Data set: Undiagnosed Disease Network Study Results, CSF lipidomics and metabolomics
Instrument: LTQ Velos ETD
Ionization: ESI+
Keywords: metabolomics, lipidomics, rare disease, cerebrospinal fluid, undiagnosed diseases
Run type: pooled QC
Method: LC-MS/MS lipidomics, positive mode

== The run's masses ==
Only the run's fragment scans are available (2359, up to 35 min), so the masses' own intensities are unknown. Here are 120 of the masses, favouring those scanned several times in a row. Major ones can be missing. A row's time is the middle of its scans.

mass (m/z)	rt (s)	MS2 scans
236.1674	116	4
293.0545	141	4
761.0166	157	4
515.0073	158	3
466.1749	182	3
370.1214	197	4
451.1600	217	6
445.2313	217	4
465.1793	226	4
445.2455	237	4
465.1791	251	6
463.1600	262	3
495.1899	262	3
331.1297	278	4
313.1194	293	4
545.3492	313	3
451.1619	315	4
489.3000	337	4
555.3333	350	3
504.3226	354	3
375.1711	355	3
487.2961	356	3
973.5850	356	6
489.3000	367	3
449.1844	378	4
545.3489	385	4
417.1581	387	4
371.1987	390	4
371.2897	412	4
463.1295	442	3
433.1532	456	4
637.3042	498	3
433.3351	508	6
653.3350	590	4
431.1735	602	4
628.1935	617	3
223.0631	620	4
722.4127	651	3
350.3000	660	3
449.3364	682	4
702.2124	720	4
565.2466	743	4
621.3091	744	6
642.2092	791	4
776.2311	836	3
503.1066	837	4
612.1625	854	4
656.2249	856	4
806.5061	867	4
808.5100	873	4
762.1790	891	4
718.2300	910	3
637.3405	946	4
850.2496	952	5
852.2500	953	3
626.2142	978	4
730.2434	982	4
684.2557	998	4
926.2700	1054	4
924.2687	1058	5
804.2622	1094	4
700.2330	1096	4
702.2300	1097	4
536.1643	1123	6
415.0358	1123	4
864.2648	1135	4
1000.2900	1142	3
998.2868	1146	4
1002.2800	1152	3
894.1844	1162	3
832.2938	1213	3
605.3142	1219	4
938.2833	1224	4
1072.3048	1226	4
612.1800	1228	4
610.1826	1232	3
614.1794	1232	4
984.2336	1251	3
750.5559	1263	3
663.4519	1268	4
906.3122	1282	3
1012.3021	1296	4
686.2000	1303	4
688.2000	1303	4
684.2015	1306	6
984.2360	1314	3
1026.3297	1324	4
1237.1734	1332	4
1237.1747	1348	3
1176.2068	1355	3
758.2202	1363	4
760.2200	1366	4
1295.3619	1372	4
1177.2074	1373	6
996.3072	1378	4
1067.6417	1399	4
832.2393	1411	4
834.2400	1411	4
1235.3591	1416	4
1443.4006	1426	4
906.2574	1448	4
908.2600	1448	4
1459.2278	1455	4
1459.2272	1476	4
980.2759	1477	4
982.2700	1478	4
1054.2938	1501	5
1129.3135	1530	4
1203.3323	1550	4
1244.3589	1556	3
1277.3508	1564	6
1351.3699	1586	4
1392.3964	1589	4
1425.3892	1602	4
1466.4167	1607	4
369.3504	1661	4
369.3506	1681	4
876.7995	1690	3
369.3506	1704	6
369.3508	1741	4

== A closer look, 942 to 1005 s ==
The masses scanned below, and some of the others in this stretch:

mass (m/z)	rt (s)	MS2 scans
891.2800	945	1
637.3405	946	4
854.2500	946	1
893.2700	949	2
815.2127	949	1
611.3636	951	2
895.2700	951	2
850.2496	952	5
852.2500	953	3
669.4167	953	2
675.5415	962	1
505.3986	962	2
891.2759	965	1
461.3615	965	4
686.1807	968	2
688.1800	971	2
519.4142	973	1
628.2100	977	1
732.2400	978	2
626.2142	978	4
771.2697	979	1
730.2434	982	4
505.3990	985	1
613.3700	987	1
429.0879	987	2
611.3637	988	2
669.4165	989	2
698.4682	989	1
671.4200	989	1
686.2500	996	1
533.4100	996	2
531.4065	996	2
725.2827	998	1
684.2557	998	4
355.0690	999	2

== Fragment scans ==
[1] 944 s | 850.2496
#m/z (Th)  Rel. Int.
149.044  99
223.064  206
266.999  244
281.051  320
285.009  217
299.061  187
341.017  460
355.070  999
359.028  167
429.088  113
By mass alone: 149.044 C5H9O5+.

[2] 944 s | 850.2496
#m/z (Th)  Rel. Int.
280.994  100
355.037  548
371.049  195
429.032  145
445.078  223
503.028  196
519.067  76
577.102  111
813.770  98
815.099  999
Reads as siloxane background ion. This scan alone may not settle the call. (p = 0.93)

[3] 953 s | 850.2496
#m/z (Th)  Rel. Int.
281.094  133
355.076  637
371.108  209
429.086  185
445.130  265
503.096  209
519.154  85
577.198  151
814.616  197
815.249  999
Reads as siloxane background ion. This scan alone may not settle the call. (p = 0.93)

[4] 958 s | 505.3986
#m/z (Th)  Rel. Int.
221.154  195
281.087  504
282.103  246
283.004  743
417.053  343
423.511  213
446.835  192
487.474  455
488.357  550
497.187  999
Tentative composition C30H53N2O4+. This scan alone may not settle the call. Much of the strong signal is not assigned to this ion.

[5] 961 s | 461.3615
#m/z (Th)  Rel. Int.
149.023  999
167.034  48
C29H49O4+; most likely C29H48O4 as [M+H]+. No structure assigned. (p = 0.97). Class: Benzene and substituted derivatives.
Annotated peaks: 167.034: C8H7O4+ | 149.023: C8H5O3+
Structure candidates for C29H48O4 [M+H]+, most likely first: 1-O-decyl 2-O-undecyl benzene-1,2-dicarboxylate, CCCCCCCCCCCOC(=O)c1ccccc1C(=O)OCCCCCCCCCC, p=0.25 | CCCCCCCCCCCCCCOC(=O)c1ccccc1C(=O)OC(C(C)C)C(C)C, p=0.04 | 2-O-heptan-2-yl 1-O-tetradecyl benzene-1,2-dicarboxylate, CCCCCCCCCCCCCCOC(=O)c1ccccc1C(=O)OC(C)CCCCC, p=0.03 | 1-O-decyl 2-O-(9-methyldecyl) benzene-1,2-dicarboxylate, CCCCCCCCCCOC(=O)c1ccccc1C(=O)OCCCCCCCCC(C)C, p=0.03 | something else, p=0.65

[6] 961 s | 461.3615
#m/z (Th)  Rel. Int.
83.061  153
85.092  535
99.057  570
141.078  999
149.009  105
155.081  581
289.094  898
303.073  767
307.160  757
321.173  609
The ion is C29H49O4+. This scan alone may not settle the call. Much of the strong signal is not assigned to this ion.

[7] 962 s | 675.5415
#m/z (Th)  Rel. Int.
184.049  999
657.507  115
Tentative composition C37H76N2O6P+. This scan alone may not settle the call. (p = 0.87)

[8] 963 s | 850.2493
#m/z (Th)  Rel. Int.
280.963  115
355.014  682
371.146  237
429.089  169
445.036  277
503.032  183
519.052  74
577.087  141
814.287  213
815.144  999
Reads as siloxane background ion. This scan alone may not settle the call. (p = 0.93)

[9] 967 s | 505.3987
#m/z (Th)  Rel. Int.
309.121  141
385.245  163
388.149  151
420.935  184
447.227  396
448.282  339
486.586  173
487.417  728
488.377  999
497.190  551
Tentative composition C30H53N2O4+. This scan alone may not settle the call. Much of the strong signal is not assigned to this ion.

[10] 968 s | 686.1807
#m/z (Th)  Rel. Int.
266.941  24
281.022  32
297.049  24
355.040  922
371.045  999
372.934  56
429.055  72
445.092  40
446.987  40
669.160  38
Reads as siloxane background ion. This scan alone may not settle the call. (p = 0.93)

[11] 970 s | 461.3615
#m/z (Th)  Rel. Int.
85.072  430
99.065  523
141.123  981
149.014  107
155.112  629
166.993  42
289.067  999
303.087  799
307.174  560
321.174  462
The ion is C29H49O4+. This scan alone may not settle the call. Much of the strong signal is not assigned to this ion.

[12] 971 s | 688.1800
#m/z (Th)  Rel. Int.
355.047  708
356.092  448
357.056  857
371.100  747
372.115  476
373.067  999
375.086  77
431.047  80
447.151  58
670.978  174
Reads as siloxane background ion. This scan alone may not settle the call. (p = 0.93)

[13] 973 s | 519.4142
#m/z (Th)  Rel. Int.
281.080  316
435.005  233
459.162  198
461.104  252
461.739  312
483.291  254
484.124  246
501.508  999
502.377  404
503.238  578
Tentative composition C31H55N2O4+. This scan alone may not settle the call. Much of the strong signal is not assigned to this ion.

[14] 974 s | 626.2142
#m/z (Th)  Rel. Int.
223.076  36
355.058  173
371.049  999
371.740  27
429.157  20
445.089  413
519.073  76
Reads as siloxane background ion. This scan alone may not settle the call. (p = 0.93)

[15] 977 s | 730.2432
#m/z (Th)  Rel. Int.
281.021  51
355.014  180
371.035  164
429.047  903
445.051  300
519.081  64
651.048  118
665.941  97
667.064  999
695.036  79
Reads as siloxane background ion. This scan alone may not settle the call. (p = 0.93)

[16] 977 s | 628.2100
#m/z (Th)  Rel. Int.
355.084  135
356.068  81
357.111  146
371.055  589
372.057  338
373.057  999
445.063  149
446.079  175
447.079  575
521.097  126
Reads as siloxane background ion. This scan alone may not settle the call. (p = 0.88)

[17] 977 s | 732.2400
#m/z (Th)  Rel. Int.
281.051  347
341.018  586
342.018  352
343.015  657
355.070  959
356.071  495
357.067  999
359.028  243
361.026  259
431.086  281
Not annotated.

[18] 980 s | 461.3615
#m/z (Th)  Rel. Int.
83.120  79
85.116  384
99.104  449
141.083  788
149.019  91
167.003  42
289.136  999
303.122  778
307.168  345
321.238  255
The ion is C29H49O4+. This scan alone may not settle the call. Much of the strong signal is not assigned to this ion.

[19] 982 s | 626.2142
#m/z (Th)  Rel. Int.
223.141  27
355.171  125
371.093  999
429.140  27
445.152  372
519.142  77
Reads as siloxane background ion. This scan alone may not settle the call. (p = 0.93)

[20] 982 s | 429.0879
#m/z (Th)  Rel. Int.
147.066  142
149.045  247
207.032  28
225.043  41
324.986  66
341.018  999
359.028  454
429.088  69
Reads as siloxane background ion. (p = 0.95)

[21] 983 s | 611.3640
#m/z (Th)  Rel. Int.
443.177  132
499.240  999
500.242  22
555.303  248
Tentative composition C40H52O3P+. (p = 0.66). Class: Benzene and substituted derivatives.
Annotated peaks: 555.303: C36H44O3P+ (C4H8 lost) | 499.240: C32H36O3P+ | 443.177: C28H28O3P+
Structure candidates for C40H51O3P [M+H]+, most likely first: CC(C)(C)c1ccc(OP(Oc2ccc(-c3ccccc3)cc2)Oc2ccc(C(C)(C)C)cc2C(C)(C)C)c(C(C)(C)C)c1 (in silico), p=0.10 | something else, p=0.90

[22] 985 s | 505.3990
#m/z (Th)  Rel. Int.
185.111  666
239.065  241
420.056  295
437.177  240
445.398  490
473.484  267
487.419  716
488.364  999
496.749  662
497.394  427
Tentative composition C30H53N2O4+. This scan alone may not settle the call. Much of the strong signal is not assigned to this ion.

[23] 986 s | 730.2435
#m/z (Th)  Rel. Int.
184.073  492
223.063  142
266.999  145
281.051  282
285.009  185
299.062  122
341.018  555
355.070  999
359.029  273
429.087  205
No annotation.

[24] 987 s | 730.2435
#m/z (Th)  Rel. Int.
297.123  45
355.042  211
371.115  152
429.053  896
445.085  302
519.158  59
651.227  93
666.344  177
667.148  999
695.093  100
Reads as siloxane background ion. This scan alone may not settle the call. (p = 0.93)

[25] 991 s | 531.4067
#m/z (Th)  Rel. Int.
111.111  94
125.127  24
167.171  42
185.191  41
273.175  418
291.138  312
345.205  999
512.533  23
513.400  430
Tentative composition C30H59O5S+. Much of the strong signal is not assigned to this ion.

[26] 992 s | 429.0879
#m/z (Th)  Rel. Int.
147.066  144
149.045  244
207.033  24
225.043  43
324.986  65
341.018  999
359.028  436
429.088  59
Reads as siloxane background ion. (p = 0.95)

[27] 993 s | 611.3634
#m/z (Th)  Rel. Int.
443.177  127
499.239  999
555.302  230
Tentative composition C40H52O3P+. (p = 0.66). Class: Benzene and substituted derivatives.
Annotated peaks: 555.302: C36H44O3P+ (C4H8 lost) | 499.239: C32H36O3P+ | 443.177: C28H28O3P+
Structure candidates for C40H51O3P [M+H]+, most likely first: CC(C)(C)c1ccc(OP(Oc2ccc(-c3ccccc3)cc2)Oc2ccc(C(C)(C)C)cc2C(C)(C)C)c(C(C)(C)C)c1 (in silico), p=0.10 | something else, p=0.90

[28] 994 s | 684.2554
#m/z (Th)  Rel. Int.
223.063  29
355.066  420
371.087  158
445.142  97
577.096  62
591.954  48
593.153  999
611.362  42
Tentative composition C24H46NO21+. This scan alone may not settle the call. Much of the strong signal is not assigned to this ion.

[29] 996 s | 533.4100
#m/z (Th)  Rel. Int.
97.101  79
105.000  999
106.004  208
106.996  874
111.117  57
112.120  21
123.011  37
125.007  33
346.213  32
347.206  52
By mass alone: 111.117 C8H15+, 97.101 C7H13+.

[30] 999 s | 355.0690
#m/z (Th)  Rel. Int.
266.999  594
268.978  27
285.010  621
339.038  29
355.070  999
Reads as siloxane background ion. (p = 0.95)

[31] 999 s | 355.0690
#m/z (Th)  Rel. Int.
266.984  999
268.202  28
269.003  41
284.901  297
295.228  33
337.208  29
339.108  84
Reads as siloxane background ion. This scan alone may not settle the call. (p = 0.93)

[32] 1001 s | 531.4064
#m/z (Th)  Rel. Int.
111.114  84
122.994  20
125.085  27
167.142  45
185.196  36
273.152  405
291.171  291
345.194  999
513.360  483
Tentative composition C30H59O5S+. This scan alone may not settle the call. Much of the strong signal is not assigned to this ion.

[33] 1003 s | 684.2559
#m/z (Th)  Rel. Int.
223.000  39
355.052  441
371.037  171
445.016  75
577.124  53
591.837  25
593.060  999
Tentative composition C24H46NO21+. This scan alone may not settle the call. Much of the strong signal is not assigned to this ion.

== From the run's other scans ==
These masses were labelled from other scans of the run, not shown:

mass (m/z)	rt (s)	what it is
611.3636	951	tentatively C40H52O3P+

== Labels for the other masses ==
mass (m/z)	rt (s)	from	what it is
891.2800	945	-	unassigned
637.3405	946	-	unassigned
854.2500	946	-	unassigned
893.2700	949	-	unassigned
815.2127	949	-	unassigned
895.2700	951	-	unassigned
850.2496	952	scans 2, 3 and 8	probably a siloxane background ion
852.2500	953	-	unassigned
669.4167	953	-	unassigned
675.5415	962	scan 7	tentatively C37H76N2O6P+
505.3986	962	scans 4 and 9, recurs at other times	tentatively C30H53N2O4+ (the spectrum may be mixed) (perhaps background, or a peak's tail)
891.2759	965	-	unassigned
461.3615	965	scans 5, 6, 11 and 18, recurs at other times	probably C29H48O4 [M+H]+ (perhaps background, or a peak's tail)
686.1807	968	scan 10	probably a siloxane background ion
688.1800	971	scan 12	probably a siloxane background ion
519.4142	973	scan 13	tentatively C31H55N2O4+ (the spectrum may be mixed)
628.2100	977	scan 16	probably a siloxane background ion
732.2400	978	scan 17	unassigned
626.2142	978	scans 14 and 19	probably a siloxane background ion
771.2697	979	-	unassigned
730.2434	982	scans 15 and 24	probably a siloxane background ion
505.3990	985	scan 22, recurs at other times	tentatively C30H53N2O4+ (the spectrum may be mixed) (perhaps background, or a peak's tail)
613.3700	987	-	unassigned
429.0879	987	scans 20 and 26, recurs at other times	probably a siloxane background ion (perhaps background, or a peak's tail)
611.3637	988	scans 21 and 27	tentatively C40H52O3P+
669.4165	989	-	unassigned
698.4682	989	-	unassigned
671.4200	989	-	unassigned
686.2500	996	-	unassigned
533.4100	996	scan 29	unassigned
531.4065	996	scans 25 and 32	tentatively C30H59O5S+ (the spectrum may be mixed)
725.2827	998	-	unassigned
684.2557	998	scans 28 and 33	tentatively C24H46NO21+ (the spectrum may be mixed)
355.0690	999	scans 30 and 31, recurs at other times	probably a siloxane background ion (perhaps background, or a peak's tail)